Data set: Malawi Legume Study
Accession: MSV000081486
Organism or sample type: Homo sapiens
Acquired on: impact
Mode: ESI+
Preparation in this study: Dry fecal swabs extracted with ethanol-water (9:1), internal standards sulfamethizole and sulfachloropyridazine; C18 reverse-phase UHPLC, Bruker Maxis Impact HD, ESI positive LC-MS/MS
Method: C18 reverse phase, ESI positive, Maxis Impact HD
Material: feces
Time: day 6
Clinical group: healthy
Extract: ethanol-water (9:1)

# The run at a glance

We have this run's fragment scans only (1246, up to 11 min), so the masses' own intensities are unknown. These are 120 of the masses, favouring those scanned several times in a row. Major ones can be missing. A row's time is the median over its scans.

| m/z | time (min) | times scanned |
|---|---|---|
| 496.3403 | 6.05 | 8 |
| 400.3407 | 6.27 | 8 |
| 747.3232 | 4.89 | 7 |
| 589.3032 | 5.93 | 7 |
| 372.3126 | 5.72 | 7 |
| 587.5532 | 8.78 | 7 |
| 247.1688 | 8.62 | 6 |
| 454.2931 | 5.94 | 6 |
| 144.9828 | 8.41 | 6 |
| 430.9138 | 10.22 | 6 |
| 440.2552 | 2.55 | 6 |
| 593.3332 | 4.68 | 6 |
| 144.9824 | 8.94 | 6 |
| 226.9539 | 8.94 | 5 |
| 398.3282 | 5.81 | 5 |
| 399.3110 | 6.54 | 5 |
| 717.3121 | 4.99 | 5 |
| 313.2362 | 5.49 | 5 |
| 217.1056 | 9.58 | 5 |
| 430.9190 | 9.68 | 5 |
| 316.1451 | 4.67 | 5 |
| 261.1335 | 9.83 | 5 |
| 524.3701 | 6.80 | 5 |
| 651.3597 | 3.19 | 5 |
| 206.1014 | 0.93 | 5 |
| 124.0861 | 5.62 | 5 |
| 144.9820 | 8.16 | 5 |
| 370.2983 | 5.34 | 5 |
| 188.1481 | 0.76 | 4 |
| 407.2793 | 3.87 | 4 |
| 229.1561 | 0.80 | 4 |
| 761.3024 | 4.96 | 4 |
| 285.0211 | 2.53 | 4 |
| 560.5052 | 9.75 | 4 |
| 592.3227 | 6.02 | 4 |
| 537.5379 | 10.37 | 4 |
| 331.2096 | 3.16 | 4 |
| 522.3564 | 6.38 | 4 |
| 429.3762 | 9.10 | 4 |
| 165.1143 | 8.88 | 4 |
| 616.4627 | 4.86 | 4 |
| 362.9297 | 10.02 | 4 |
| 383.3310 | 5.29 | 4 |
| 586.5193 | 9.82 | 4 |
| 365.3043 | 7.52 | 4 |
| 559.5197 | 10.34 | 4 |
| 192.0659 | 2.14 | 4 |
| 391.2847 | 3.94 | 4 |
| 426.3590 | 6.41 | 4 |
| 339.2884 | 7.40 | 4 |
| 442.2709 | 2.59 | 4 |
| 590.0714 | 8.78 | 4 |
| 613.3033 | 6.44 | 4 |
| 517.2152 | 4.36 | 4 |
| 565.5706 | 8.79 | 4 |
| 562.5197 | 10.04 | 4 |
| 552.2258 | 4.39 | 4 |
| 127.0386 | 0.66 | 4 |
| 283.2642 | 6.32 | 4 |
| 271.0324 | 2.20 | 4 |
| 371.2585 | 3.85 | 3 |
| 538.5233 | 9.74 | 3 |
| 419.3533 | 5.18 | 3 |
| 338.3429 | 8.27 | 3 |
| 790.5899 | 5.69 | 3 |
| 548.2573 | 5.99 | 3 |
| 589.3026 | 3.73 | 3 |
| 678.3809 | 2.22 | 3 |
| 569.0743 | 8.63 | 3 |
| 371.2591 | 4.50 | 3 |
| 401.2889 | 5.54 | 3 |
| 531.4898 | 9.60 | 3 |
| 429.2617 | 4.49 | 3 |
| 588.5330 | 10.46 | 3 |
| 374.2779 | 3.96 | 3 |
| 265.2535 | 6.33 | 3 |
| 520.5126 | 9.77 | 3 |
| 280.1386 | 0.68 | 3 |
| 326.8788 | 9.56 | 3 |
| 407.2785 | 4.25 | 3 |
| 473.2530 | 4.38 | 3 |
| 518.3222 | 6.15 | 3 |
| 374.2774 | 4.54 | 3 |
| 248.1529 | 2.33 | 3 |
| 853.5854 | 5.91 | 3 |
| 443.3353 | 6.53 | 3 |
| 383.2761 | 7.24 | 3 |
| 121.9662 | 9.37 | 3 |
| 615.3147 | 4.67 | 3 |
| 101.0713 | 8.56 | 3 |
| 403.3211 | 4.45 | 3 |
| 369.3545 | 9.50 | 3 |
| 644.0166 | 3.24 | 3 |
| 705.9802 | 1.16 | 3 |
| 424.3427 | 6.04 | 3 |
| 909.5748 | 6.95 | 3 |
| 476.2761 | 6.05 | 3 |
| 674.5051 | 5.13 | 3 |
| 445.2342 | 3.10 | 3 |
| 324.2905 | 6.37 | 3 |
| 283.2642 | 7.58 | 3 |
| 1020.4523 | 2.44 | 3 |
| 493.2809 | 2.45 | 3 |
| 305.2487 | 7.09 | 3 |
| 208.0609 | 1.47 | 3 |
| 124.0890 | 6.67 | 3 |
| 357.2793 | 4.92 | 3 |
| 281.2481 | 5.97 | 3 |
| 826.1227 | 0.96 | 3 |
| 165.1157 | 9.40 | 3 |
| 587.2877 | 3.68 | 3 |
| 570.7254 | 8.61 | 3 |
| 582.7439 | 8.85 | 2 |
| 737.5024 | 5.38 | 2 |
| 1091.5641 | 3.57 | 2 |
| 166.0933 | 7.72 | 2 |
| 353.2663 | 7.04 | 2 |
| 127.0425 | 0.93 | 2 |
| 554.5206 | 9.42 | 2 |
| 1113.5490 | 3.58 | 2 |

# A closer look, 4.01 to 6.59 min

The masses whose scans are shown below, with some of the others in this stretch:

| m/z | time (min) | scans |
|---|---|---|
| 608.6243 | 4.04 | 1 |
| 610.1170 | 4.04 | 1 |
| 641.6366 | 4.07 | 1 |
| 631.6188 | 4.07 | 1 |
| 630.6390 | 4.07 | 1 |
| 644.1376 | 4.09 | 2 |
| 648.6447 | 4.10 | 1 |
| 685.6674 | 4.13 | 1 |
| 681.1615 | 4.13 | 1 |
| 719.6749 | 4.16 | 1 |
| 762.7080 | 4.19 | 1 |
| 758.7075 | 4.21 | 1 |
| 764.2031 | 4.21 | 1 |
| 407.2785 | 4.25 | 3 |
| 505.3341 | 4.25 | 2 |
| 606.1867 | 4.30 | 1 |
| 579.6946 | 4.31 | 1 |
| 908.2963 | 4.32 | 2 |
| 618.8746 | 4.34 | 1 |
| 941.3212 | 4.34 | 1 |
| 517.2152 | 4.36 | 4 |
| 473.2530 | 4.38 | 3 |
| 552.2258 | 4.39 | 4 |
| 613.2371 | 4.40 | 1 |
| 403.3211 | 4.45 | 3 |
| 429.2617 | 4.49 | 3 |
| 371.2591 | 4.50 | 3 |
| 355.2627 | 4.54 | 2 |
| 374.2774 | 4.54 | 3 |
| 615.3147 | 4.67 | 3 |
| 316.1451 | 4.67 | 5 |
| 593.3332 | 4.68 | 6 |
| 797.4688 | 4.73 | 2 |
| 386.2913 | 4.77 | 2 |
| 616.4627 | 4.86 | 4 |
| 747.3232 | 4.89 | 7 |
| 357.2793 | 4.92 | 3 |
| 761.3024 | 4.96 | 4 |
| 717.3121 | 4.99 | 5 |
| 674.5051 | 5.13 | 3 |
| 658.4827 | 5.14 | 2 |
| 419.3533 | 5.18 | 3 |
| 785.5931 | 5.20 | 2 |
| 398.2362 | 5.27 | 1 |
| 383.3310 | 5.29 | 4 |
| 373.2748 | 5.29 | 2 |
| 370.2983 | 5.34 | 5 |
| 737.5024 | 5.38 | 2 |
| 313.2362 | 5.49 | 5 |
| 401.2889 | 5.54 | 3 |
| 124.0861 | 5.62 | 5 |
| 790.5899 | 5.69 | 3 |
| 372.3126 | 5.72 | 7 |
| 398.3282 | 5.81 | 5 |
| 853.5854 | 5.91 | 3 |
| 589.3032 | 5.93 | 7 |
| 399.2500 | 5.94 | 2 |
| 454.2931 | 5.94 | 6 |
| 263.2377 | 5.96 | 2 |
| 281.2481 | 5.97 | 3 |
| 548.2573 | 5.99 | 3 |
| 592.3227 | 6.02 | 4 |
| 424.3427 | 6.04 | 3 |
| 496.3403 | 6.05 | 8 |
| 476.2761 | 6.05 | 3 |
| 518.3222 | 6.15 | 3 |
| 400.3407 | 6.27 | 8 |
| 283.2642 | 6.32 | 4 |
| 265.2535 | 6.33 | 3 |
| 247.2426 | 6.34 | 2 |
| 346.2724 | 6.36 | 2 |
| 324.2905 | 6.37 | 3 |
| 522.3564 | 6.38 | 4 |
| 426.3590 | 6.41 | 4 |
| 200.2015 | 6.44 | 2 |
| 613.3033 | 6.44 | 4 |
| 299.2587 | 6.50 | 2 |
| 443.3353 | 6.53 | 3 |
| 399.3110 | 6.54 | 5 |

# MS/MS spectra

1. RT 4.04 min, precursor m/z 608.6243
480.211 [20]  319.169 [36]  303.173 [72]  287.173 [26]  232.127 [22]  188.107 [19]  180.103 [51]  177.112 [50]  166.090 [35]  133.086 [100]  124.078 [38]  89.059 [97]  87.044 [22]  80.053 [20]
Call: By mass alone: 89.059 C4H9O2+, 87.044 C4H7O2+. No formula scored well. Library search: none.

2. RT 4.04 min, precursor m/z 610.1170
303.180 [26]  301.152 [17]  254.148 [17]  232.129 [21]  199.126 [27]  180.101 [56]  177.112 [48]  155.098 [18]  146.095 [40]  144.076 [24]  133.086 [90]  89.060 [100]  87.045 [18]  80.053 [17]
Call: By mass alone: 89.060 C4H9O2+, 87.045 C4H7O2+. No formula scored well. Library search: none.

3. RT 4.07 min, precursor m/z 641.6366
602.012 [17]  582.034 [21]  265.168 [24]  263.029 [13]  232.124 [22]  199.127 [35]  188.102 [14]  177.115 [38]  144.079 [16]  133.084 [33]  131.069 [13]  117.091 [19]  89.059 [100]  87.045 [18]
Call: By mass alone: 89.059 C4H9O2+, 87.045 C4H7O2+. No formula scored well. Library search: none.

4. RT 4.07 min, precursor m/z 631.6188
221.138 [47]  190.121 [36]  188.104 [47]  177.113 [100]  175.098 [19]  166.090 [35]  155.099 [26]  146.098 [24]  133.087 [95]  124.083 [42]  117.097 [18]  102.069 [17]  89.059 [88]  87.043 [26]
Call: By mass alone: 89.059 C4H9O2+, 87.043 C4H7O2+. No formula scored well. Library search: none.

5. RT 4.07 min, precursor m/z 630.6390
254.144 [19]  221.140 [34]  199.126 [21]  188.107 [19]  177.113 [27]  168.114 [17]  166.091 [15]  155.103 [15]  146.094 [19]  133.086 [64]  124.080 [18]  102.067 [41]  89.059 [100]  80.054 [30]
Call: By mass alone: 89.059 C4H9O2+. No formula scored well. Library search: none.

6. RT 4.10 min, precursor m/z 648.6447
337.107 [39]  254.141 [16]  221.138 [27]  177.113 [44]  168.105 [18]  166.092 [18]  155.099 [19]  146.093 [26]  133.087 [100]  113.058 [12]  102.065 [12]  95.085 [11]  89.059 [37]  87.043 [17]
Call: By mass alone: 102.065 C3H8N3O+, 89.059 C4H9O2+. No formula scored well. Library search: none.

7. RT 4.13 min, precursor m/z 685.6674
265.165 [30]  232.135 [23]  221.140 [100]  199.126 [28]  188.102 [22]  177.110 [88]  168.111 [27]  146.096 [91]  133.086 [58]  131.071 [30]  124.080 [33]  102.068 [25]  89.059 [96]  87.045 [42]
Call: By mass alone: 89.059 C4H9O2+, 87.045 C4H7O2+. No formula scored well. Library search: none.

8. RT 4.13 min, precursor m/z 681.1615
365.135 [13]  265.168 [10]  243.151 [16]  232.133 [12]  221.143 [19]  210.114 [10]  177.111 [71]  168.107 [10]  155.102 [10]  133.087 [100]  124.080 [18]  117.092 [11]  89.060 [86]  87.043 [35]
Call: By mass alone: 117.092 C6H13O2+, 89.060 C4H9O2+, 87.043 C4H7O2+. No formula scored well. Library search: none.

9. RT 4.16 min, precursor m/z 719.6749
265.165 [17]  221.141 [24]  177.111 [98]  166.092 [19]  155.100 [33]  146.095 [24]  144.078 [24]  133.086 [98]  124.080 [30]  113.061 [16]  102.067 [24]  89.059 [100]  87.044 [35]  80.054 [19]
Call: By mass alone: 113.061 C6H9O2+, 89.059 C4H9O2+, 87.044 C4H7O2+. No formula scored well. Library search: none.

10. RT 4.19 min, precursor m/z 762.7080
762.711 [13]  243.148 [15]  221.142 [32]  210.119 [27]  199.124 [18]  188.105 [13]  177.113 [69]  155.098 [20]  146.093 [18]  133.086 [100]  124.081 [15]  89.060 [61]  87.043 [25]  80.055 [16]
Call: By mass alone: 89.060 C4H9O2+, 87.043 C4H7O2+. No formula scored well. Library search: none.

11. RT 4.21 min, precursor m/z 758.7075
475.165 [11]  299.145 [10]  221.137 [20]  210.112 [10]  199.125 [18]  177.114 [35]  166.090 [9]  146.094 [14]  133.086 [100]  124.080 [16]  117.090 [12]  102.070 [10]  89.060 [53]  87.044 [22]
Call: By mass alone: 89.060 C4H9O2+, 87.044 C4H7O2+. No formula scored well. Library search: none.

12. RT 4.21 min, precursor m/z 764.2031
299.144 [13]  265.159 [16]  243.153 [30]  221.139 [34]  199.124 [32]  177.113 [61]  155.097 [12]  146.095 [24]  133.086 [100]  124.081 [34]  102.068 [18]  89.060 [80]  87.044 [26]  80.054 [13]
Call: By mass alone: 89.060 C4H9O2+, 87.044 C4H7O2+. No formula scored well. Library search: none.

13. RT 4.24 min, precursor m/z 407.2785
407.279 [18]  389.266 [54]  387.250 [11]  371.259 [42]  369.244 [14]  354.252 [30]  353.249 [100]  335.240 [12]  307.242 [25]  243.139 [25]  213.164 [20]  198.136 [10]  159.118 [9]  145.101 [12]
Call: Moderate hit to 3-alpha-7-beta-12-keto, CC(CCC(=O)O)C1CCC2C3C(O)CC4CC(O)CCC4(C)C3CC(=O)C12C; C24H38O5 as [M+H]+. The formula is firmer than the structure.
Assigned peaks:
  145.101 C11H13+
  213.164 C16H21+
  307.242 C23H31+
  353.249 C24H33O2+ (loss of 3 H2O)
  371.259 C24H35O3+ (loss of 2 H2O)
  389.266 C24H37O4+ (loss of H2O)
  407.279 C24H39O5+ (precursor)

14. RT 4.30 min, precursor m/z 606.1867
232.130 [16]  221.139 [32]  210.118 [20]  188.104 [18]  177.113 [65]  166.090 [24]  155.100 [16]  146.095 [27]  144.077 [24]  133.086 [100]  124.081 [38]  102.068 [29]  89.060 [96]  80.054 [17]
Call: By mass alone: 89.060 C4H9O2+. No formula scored well. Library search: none.

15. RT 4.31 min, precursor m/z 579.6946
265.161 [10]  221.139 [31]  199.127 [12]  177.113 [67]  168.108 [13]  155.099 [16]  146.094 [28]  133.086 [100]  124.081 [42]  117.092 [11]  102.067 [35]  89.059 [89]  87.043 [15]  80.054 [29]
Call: By mass alone: 117.092 C6H13O2+, 89.059 C4H9O2+, 87.043 C4H7O2+. No formula scored well. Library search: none.

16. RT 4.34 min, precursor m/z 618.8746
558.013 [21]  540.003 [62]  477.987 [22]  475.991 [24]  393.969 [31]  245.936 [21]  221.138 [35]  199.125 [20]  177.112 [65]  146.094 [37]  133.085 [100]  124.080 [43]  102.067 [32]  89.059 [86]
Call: By mass alone: 89.059 C4H9O2+. No formula scored well. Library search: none.

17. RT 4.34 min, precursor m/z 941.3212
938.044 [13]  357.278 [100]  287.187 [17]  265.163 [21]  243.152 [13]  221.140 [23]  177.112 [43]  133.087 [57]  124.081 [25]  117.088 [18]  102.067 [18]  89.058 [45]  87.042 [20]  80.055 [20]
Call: No formula scored well. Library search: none.

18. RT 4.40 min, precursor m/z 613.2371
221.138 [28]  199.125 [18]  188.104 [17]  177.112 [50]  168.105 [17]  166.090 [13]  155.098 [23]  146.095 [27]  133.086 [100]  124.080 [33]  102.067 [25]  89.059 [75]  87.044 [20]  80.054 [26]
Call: By mass alone: 89.059 C4H9O2+, 87.044 C4H7O2+. No formula scored well. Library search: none.

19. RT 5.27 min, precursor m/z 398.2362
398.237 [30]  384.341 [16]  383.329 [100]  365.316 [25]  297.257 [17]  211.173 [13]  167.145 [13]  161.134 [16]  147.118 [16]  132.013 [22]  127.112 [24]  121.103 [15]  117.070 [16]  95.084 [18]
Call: Best ion formula, uncertain: C21H36NO4S+. This scan alone may not settle the call. Much of the strong signal is not assigned to this ion.

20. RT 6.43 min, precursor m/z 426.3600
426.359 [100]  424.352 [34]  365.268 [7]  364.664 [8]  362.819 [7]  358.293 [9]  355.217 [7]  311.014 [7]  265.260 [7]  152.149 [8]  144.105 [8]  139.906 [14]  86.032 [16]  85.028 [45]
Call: Ion formula C25H48NO4+; adduct and structure open. This scan alone may not settle the call.

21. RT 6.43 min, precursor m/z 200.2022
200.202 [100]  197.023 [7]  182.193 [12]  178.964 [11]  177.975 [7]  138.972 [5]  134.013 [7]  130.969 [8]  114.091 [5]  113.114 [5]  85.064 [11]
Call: Ion formula C12H26NO+; adduct and structure open. This scan alone may not settle the call.

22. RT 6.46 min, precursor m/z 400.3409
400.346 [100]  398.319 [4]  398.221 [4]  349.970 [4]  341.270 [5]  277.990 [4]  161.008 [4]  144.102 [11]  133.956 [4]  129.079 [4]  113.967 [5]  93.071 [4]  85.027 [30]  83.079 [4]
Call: Ion formula C23H46NO4+; adduct and structure open.

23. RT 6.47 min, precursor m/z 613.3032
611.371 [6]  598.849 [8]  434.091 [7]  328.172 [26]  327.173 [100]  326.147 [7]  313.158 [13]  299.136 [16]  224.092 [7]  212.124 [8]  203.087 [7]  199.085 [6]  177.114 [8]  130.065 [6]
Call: Best ion formula, uncertain: C35H41N4O6+. Class: Tetrapyrroles and derivatives.
Assigned peaks:
  130.065 C9H8N+
  199.085 C12H11N2O+
  203.087 C16H11+
  212.124 C6H18N3O5+
  224.092 C11H14NO4+
  299.136 C12H19N4O5+
  313.158 C23H21O+
  328.172 C23H22NO+
Candidates for C35H40N4O6 [M+H]+, with the chance of each:
  C=CC1=C(C)C(=Cc2[nH]c(Cc3[nH]c(C=C4NC(=O)C(C)=C4C=C)c(C)c3CCC(=O)OC)c(CCC(=O)OC)c2C)NC1=O, p=0.07
  C=CC1=C(C)C(=C(C)c2[nH]c(C(C)c3[nH]c(C=C4NC(=O)C(C)=C4C=C)c(C)c3CCC(=O)O)c(CCC(=O)O)c2C)NC1=O, p=0.03
  not listed, p=0.90

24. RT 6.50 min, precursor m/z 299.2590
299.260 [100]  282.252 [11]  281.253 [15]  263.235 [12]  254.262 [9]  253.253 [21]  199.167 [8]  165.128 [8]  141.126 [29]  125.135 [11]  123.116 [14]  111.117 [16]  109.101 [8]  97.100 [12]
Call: Likely formula C18H34O3 ([M+H]+, ion C18H35O3+).
Assigned peaks:
  97.100 C7H13+
  109.101 C8H13+
  111.117 C8H15+
  123.116 C9H15+
  141.126 C9H17O+
  253.253 C17H33O+ (loss of CH2O2)
  263.235 C18H31O+ (loss of 2 H2O)
  299.260 C18H35O3+ (precursor)
Candidates for C18H34O3 [M+H]+, with the chance of each:
  10-Oxooctadecanoic acid, CCCCCCCCC(=O)CCCCCCCCC(=O)O, p=0.24
  FA 18:1+1O, CCCCCCCCC1OC1CCCCCCCC(=O)O, p=0.05
  not listed, p=0.71

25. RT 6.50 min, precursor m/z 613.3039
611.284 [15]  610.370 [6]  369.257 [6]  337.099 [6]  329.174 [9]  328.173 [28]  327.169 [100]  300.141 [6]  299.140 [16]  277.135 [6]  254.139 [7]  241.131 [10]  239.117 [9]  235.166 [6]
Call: Best ion formula, uncertain: C35H41N4O6+. Class: Tetrapyrroles and derivatives.
Assigned peaks:
  235.166 C10H23N2O4+
  239.117 C15H15N2O+
  254.139 C13H20NO4+
  277.135 C18H17N2O+
  299.140 C17H19N2O3+
  327.169 C19H23N2O3+
  369.257 C28H33+
Candidates for C35H40N4O6 [M+H]+, with the chance of each:
  C=CC1=C(C)C(=Cc2[nH]c(Cc3[nH]c(C=C4NC(=O)C(C)=C4C=C)c(C)c3CCC(=O)OC)c(CCC(=O)OC)c2C)NC1=O, p=0.21
  C=CC1=C(C)C(=O)NC1=Cc1[nH]c(Cc2[nH]c(C=C3NC(=O)C(C)=C3CCCC(=O)O)c(CCCC(=O)O)c2C)c(C=C)c1C, p=0.04
  C=CC1=C(C)C(=C(C)c2[nH]c(C(C)c3[nH]c(C=C4NC(=O)C(C)=C4C=C)c(C)c3CCC(=O)O)c(CCC(=O)O)c2C)NC1=O, p=0.04
  not listed, p=0.71

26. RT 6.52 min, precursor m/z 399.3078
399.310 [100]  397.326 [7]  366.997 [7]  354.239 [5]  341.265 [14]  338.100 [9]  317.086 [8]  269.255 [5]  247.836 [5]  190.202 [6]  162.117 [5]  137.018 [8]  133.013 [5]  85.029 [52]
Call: Best ion formula, uncertain: C21H44NaO5+. This ion alone may not settle the call.

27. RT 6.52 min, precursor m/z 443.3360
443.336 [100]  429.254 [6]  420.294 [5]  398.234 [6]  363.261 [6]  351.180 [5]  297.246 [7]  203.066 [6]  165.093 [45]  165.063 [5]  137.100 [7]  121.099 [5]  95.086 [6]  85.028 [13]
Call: Best ion formula, uncertain: C23H48NaO6+. This ion alone may not settle the call.

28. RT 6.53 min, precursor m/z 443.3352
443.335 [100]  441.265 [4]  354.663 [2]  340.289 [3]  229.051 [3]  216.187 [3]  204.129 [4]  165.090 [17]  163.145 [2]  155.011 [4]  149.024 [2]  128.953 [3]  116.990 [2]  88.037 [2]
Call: Best ion formula, uncertain: C23H48NaO6+. This ion alone may not settle the call.

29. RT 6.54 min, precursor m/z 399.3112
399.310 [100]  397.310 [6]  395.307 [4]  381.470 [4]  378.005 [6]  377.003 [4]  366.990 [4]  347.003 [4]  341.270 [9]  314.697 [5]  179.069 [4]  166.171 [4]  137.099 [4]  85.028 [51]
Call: By mass alone: 85.028 C4H5O2+. Ranked ion formulas (unconfirmed): C23H43O5+ 0.10. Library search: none.

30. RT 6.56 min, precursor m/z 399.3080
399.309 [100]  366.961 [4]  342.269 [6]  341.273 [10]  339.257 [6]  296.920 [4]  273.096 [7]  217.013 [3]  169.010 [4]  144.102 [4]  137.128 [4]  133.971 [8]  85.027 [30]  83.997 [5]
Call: Ion formula C21H44NaO5+; adduct and structure open. This ion alone may not settle the call.

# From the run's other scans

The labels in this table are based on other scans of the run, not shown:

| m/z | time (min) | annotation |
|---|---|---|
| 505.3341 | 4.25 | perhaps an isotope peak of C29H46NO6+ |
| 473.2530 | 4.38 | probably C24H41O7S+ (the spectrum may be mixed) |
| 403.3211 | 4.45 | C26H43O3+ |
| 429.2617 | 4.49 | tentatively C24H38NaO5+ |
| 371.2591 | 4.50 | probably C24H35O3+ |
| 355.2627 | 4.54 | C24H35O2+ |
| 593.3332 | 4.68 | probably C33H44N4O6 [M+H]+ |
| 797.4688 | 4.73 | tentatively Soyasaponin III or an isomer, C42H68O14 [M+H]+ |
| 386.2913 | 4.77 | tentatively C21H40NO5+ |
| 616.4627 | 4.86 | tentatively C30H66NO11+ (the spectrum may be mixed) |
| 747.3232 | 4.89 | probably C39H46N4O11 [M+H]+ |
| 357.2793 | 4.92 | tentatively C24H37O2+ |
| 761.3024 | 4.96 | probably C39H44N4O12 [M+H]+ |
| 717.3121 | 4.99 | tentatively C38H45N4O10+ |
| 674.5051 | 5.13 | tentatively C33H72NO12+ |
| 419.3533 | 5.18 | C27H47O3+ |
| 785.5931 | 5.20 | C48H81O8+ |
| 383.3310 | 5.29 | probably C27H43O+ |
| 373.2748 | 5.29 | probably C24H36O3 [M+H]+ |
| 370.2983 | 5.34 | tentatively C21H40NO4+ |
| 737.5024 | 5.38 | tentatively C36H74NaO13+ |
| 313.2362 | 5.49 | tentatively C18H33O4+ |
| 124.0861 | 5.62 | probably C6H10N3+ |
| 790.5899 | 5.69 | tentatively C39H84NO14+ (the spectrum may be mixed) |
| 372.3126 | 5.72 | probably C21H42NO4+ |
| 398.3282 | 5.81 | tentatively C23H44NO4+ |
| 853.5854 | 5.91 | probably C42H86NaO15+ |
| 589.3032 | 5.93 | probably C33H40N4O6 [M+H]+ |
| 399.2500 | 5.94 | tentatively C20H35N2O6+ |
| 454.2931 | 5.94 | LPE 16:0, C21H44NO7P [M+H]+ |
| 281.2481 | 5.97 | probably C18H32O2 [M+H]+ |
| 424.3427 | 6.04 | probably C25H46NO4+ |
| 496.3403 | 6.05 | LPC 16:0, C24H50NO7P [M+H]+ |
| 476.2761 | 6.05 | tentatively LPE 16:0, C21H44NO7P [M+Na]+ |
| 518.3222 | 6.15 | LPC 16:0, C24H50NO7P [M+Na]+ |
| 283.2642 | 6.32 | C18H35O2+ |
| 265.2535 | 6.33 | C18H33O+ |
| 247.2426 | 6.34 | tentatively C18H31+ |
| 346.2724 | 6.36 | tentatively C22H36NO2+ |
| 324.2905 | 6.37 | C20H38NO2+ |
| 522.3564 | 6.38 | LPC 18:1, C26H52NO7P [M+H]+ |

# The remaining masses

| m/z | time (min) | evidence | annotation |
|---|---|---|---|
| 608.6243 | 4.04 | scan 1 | unknown |
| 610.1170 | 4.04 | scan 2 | unknown |
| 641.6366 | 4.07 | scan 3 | unknown |
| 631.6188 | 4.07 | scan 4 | unknown |
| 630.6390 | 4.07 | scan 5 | unknown |
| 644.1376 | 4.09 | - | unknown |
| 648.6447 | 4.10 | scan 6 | unknown |
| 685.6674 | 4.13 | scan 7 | unknown |
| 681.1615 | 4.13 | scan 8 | unknown |
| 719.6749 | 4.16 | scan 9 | unknown |
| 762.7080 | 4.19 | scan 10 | unknown |
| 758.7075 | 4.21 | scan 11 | unknown |
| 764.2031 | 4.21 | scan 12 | unknown |
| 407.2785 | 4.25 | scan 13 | tentatively 3-alpha-7-beta-12-keto or an isomer, C24H38O5 [M+H]+ |
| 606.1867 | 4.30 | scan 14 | unknown |
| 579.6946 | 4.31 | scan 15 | unknown |
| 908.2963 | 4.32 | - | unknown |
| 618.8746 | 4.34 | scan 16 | unknown |
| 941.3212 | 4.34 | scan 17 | unknown |
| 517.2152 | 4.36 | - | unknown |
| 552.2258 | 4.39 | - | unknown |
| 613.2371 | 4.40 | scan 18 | unknown |
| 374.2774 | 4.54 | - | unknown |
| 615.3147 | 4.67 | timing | probably [M+Na]+ of the molecule that gives 593.3332 (C33H44N4O6) |
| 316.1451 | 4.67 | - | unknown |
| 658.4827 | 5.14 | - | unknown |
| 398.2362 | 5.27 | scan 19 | tentatively C21H36NO4S+ (the spectrum may be mixed) |
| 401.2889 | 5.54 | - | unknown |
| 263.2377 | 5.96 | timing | probably [M+H-H2O]+ of the molecule that gives 281.2481 (C18H32O2) |
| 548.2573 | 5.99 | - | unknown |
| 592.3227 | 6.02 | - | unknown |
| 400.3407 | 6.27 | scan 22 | probably C23H46NO4+ |
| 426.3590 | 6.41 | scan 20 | probably C25H48NO4+ |
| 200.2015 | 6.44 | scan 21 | probably C12H26NO+ |
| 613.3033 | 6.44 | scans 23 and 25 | tentatively C35H41N4O6+ |
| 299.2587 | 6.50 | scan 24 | probably C18H34O3 [M+H]+ |
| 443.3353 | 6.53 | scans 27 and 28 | tentatively C23H48NaO6+ |
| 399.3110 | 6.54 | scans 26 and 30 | tentatively C21H44NaO5+ |

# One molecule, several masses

- At 4.68 min, 2 masses probably come from one molecule, C33H44N4O6: 593.3332 [M+H]+ and 615.3147 [M+Na]+.
- At 5.97 min, 2 masses probably come from one molecule, C18H32O2: 281.2481 [M+H]+ and 263.2377 [M+H-H2O]+.